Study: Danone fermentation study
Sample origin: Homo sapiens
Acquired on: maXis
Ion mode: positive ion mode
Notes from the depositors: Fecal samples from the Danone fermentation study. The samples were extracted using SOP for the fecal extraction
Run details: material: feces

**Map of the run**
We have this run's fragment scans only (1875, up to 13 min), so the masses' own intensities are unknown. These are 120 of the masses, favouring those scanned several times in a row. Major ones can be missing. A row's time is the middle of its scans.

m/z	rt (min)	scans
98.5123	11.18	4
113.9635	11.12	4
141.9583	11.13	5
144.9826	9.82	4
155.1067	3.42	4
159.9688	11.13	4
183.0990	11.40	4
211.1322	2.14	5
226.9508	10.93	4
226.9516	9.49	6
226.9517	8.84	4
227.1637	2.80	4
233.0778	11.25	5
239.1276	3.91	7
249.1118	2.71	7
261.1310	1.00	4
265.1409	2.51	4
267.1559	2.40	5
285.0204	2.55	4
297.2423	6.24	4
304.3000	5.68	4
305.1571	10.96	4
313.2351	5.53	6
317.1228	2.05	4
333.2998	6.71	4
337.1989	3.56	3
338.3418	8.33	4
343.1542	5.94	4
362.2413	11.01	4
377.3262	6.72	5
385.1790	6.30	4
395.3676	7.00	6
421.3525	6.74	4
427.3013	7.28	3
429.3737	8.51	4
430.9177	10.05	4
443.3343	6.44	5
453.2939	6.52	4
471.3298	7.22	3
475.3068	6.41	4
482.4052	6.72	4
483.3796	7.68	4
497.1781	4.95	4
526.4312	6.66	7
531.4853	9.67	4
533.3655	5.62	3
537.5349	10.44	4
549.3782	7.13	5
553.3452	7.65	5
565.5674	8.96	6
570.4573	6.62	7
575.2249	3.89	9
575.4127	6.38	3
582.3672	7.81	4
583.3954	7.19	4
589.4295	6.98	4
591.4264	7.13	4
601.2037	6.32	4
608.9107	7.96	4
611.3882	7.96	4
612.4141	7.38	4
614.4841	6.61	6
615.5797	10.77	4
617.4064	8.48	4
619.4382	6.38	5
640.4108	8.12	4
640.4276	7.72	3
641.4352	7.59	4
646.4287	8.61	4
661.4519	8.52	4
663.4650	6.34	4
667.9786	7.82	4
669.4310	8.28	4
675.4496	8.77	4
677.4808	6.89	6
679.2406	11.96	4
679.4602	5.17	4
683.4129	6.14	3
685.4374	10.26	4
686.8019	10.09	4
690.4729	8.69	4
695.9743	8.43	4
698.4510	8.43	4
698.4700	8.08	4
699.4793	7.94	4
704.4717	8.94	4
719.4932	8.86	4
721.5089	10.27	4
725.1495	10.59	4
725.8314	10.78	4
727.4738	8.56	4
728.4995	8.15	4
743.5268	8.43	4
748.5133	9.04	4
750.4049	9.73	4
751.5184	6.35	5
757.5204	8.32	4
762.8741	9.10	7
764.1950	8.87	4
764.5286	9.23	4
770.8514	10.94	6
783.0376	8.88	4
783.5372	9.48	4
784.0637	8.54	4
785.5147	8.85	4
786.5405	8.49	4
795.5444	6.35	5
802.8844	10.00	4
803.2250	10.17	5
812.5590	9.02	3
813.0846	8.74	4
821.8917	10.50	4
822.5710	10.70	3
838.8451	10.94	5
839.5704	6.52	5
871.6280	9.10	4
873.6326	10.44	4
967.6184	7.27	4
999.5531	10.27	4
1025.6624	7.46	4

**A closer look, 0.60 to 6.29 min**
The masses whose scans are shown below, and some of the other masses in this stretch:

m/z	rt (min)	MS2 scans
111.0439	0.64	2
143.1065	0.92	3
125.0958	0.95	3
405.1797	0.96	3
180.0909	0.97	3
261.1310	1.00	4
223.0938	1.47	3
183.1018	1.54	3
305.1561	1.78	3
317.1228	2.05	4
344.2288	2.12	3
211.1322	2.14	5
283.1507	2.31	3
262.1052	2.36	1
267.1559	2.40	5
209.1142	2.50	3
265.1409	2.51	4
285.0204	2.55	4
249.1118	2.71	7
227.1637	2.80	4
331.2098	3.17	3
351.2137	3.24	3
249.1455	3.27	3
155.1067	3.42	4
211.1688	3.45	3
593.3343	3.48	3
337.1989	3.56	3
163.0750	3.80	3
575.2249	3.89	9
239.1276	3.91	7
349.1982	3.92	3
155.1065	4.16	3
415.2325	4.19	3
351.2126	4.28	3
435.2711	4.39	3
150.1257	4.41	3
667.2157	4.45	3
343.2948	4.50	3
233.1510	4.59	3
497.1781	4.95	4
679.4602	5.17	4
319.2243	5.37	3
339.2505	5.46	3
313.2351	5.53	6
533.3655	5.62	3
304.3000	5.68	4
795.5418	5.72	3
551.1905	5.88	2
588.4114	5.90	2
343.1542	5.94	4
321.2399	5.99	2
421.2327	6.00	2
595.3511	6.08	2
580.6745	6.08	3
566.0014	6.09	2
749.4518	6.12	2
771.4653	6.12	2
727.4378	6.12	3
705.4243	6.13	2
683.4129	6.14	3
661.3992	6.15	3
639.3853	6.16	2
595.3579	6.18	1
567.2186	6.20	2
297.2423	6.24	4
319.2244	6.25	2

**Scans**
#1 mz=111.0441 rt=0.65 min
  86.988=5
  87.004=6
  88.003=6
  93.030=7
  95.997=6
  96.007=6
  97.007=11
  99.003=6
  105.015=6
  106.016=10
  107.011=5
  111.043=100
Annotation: Tentative composition C6H7O2+. This scan alone may not settle the call.

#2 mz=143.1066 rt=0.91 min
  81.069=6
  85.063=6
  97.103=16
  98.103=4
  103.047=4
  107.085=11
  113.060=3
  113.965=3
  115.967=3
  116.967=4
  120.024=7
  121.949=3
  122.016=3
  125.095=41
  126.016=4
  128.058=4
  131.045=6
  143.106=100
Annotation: C8H15O2+; most likely C8H14O2 as [M+H]+. No structure assigned. This scan alone may not settle the call.
Assigned peaks: 81.069 C6H9+ (C2H6O2 lost) | 107.085 C8H11+ (2 H2O lost) | 113.060 C6H9O2+ (C2H6 lost) | 125.095 C8H13O+ (H2O lost) | 143.106 C8H15O2+ (precursor)
Structure candidates for C8H14O2 [M+H]+, most likely first: CCCC1CCCC(=O)O1, p=25% | 2-hydroxy-2,5,5-trimethylcyclopentan-1-one, CC1(C)CCC(C)(O)C1=O, p=6% | 6,7-dimethyloxepan-2-one, CC1CCCC(=O)OC1C, p=6% | not listed, p=63%

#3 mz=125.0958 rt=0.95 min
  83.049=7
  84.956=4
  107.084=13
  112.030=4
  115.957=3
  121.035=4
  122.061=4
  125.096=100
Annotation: The ion is C8H13O+. This scan alone may not settle the call.

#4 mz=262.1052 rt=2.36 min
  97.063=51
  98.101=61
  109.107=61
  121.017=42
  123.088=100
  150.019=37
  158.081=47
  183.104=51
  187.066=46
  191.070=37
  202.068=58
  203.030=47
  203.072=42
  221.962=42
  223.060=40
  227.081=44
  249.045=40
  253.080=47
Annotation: Tentative composition C12H17NNaO4+. This ion alone may not settle the call.

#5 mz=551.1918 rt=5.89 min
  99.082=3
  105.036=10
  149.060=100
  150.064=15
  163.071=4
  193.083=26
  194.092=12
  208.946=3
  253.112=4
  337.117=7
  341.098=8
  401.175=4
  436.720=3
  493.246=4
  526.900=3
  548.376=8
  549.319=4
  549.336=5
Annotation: C30H31O10+; most likely C30H30O10 as [M+H]+. No structure assigned. This scan alone may not settle the call.
Assigned peaks: 149.060 C9H9O2+ | 401.175 C26H25O4+
Structure candidates for C30H30O10 [M+H]+, most likely first: O=C(OCCOCCOC(=O)c1ccccc1C(=O)OCCOCCOC(=O)c1ccccc1)c1ccccc1 (in silico), p=14% | not listed, p=86%

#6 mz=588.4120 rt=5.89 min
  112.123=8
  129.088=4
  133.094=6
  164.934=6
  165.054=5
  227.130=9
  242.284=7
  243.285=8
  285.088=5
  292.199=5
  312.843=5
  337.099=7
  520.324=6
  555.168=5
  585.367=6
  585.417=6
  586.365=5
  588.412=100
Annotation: Tentative composition C30H55N5NaO5+. This ion alone may not settle the call.

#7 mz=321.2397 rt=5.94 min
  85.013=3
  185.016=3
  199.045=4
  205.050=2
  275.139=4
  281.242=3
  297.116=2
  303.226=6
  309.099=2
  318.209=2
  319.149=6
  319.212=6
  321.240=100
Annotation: Tentative composition C18H34NaO3+. This scan alone may not settle the call.

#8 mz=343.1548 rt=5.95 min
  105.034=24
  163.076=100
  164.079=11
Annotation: Likely Di(propylene glycol) dibenzoate, CC(COCC(C)OC(=O)c1ccccc1)OC(=O)c1ccccc1 or a close isomer (C20H22O5, [M+H]+). Likely class: Benzene and substituted derivatives.
Assigned peaks: 105.034 C7H5O+ | 163.076 C10H11O2+
Structure candidates for C20H22O5 [M+H]+, most likely first: Di(propylene glycol) dibenzoate, CC(COCC(C)OC(=O)c1ccccc1)OC(=O)c1ccccc1, p=34% | 2-(2-benzoyloxypropoxy)propyl benzoate, CC(COC(=O)c1ccccc1)OCC(C)OC(=O)c1ccccc1, p=11% | 3-(3-benzoyloxypropoxy)propyl benzoate, O=C(OCCCOCCCOC(=O)c1ccccc1)c1ccccc1, p=10% | 2-(1-benzoyloxypropan-2-yloxy)propyl benzoate, CC(COC(=O)c1ccccc1)OC(C)COC(=O)c1ccccc1, p=9% | not listed, p=36%

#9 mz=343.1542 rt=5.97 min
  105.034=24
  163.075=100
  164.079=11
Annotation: Likely Di(propylene glycol) dibenzoate, CC(COCC(C)OC(=O)c1ccccc1)OC(=O)c1ccccc1 or a close isomer (C20H22O5, [M+H]+). Likely class: Benzene and substituted derivatives.
Assigned peaks: 105.034 C7H5O+ | 163.075 C10H11O2+
Structure candidates for C20H22O5 [M+H]+, most likely first: Di(propylene glycol) dibenzoate, CC(COCC(C)OC(=O)c1ccccc1)OC(=O)c1ccccc1, p=34% | 2-(2-benzoyloxypropoxy)propyl benzoate, CC(COC(=O)c1ccccc1)OCC(C)OC(=O)c1ccccc1, p=11% | 3-(3-benzoyloxypropoxy)propyl benzoate, O=C(OCCCOCCCOC(=O)c1ccccc1)c1ccccc1, p=10% | 2-(1-benzoyloxypropan-2-yloxy)propyl benzoate, CC(COC(=O)c1ccccc1)OC(C)COC(=O)c1ccccc1, p=9% | not listed, p=36%

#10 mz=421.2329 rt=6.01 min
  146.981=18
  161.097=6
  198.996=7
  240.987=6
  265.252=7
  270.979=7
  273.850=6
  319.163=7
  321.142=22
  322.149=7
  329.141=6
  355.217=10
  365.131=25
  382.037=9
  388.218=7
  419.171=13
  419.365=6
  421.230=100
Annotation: Tentative composition C18H39NaO7P+.

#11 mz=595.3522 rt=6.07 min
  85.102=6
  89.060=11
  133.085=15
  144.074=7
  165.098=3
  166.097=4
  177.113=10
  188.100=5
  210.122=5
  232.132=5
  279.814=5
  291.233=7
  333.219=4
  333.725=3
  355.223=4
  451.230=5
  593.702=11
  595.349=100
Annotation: By mass alone: 166.097 C8H12N3O+, 89.060 C4H9O2+, 85.102 C6H13+.

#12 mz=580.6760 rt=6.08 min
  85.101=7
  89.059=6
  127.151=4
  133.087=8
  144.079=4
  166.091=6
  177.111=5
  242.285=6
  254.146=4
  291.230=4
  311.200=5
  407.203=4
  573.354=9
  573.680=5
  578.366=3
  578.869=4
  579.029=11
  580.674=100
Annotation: By mass alone: 89.059 C4H9O2+, 85.101 C6H13+.

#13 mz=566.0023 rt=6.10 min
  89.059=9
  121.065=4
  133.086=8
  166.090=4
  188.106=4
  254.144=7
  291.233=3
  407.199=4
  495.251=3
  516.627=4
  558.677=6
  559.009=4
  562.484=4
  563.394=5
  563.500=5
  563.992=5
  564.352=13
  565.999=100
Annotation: By mass alone: 133.086 C6H13O3+, 121.065 C8H9O+, 89.059 C4H9O2+.

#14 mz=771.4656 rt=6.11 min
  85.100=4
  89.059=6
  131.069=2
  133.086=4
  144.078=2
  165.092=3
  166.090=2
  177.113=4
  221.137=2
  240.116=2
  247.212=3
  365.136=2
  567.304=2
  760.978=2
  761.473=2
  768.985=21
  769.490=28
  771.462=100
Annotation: By mass alone: 133.086 C6H13O3+, 89.059 C4H9O2+.

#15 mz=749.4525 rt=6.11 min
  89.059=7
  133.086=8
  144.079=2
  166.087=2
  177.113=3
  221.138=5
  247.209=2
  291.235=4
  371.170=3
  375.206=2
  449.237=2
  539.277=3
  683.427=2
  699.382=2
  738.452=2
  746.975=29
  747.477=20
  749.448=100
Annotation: By mass alone: 133.086 C6H13O3+, 89.059 C4H9O2+.

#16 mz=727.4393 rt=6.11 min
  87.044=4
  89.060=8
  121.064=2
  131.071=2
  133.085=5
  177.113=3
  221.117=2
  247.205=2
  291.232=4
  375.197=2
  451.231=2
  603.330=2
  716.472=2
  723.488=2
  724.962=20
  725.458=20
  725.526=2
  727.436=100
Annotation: By mass alone: 131.071 C6H11O3+, 89.060 C4H9O2+, 87.044 C4H7O2+.

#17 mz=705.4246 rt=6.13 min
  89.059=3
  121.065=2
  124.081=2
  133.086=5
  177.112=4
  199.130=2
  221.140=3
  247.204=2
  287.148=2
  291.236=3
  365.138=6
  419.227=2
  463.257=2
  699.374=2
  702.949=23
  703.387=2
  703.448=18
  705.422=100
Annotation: By mass alone: 133.086 C6H13O3+, 121.065 C8H9O+.

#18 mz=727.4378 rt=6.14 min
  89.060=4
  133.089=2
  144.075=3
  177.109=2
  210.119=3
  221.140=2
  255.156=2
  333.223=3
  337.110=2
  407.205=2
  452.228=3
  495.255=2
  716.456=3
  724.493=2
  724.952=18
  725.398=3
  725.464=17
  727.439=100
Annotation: By mass alone: 89.060 C4H9O2+.

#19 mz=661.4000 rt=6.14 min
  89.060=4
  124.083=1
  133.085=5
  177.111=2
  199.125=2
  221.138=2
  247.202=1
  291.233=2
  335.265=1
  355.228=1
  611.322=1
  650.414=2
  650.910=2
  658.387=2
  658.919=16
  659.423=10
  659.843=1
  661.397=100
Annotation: By mass alone: 89.060 C4H9O2+.

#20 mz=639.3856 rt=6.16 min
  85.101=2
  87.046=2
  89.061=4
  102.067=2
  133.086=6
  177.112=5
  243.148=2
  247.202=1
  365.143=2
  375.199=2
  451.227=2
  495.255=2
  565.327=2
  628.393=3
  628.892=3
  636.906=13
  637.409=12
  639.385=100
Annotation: By mass alone: 133.086 C6H13O3+, 85.101 C6H13+.

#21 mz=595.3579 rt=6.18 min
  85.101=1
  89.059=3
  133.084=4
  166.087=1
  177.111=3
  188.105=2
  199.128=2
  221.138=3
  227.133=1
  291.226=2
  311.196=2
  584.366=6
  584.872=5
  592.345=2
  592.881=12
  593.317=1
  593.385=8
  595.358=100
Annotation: By mass alone: 89.059 C4H9O2+, 85.101 C6H13+.

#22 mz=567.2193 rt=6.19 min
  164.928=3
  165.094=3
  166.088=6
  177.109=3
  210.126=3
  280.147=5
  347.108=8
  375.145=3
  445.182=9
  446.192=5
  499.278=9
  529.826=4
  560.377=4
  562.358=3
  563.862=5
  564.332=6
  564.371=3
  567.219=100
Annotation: Tentative composition C29H36NaO10+.

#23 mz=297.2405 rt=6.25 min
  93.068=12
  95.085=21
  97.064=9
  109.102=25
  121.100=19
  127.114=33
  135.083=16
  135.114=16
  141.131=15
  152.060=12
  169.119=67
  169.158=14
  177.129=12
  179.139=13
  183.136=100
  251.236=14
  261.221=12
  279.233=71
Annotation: Tentative composition C18H33O3+. This scan alone may not settle the call.

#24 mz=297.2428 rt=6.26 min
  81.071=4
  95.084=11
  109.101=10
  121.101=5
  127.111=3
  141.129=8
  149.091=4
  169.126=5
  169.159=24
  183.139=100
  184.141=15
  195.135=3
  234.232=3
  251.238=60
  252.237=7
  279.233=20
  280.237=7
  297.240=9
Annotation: Tentative composition C18H33O3+. This scan alone may not settle the call.

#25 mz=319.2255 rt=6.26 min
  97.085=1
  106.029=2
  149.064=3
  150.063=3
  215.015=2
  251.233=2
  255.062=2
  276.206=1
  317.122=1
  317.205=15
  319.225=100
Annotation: The ion is C18H32NaO3+. This ion alone may not settle the call.

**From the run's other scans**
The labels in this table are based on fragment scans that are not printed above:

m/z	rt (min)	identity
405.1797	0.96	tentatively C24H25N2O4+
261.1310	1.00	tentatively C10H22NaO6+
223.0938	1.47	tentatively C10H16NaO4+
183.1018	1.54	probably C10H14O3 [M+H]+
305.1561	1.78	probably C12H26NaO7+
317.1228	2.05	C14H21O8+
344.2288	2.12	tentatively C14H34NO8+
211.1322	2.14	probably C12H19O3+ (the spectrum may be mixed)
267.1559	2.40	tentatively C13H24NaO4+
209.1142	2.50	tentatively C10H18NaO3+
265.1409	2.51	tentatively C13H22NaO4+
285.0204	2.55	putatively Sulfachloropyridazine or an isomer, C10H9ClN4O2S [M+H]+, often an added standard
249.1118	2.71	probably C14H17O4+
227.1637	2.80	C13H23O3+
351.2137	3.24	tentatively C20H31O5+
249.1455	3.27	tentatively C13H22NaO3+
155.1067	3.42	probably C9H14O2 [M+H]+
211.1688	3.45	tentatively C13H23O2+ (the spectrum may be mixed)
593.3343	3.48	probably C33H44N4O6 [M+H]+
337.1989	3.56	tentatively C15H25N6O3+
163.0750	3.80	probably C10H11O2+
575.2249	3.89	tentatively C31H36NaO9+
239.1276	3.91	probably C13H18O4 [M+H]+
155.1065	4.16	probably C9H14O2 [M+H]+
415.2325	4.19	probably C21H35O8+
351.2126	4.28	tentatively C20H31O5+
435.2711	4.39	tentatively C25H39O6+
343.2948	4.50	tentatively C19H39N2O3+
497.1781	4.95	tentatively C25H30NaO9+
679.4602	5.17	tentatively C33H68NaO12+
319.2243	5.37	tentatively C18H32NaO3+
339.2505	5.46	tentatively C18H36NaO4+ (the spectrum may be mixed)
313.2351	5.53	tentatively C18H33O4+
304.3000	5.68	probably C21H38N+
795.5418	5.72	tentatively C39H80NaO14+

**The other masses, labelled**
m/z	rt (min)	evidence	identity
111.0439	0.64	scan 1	tentatively C6H7O2+
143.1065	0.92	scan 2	probably C8H14O2 [M+H]+
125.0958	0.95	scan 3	probably C8H13O+
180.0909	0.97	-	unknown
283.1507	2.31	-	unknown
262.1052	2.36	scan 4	tentatively C12H17NNaO4+
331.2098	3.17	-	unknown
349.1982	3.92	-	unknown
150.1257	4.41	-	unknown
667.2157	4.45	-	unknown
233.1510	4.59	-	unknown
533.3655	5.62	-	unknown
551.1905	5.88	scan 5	probably C30H30O10 [M+H]+
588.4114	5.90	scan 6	tentatively C30H55N5NaO5+
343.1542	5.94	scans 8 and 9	likely Di(propylene glycol) dibenzoate or an isomer, C20H22O5 [M+H]+, usually a lab contaminant
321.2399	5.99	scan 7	tentatively C18H34NaO3+
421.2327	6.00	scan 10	tentatively C18H39NaO7P+
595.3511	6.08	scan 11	unknown
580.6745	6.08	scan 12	unknown
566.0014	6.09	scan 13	unknown
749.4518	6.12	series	likely a PEG-type polymer or detergent, in a series 44.026 Da apart in neutral mass
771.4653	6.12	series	likely a PEG-type polymer or detergent, in a series 44.026 Da apart in neutral mass
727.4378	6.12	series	likely a PEG-type polymer or detergent, in a series 44.026 Da apart in neutral mass
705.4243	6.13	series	likely a PEG-type polymer or detergent, in a series 44.026 Da apart in neutral mass
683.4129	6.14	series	likely a PEG-type polymer or detergent, in a series 44.026 Da apart in neutral mass
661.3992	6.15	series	likely a PEG-type polymer or detergent, in a series 44.026 Da apart in neutral mass
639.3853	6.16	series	likely a PEG-type polymer or detergent, in a series 44.026 Da apart in neutral mass
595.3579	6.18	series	likely a PEG-type polymer or detergent, in a series 44.026 Da apart in neutral mass
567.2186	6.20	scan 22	tentatively C29H36NaO10+
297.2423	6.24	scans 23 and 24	tentatively C18H33O3+
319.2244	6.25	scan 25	probably C18H32NaO3+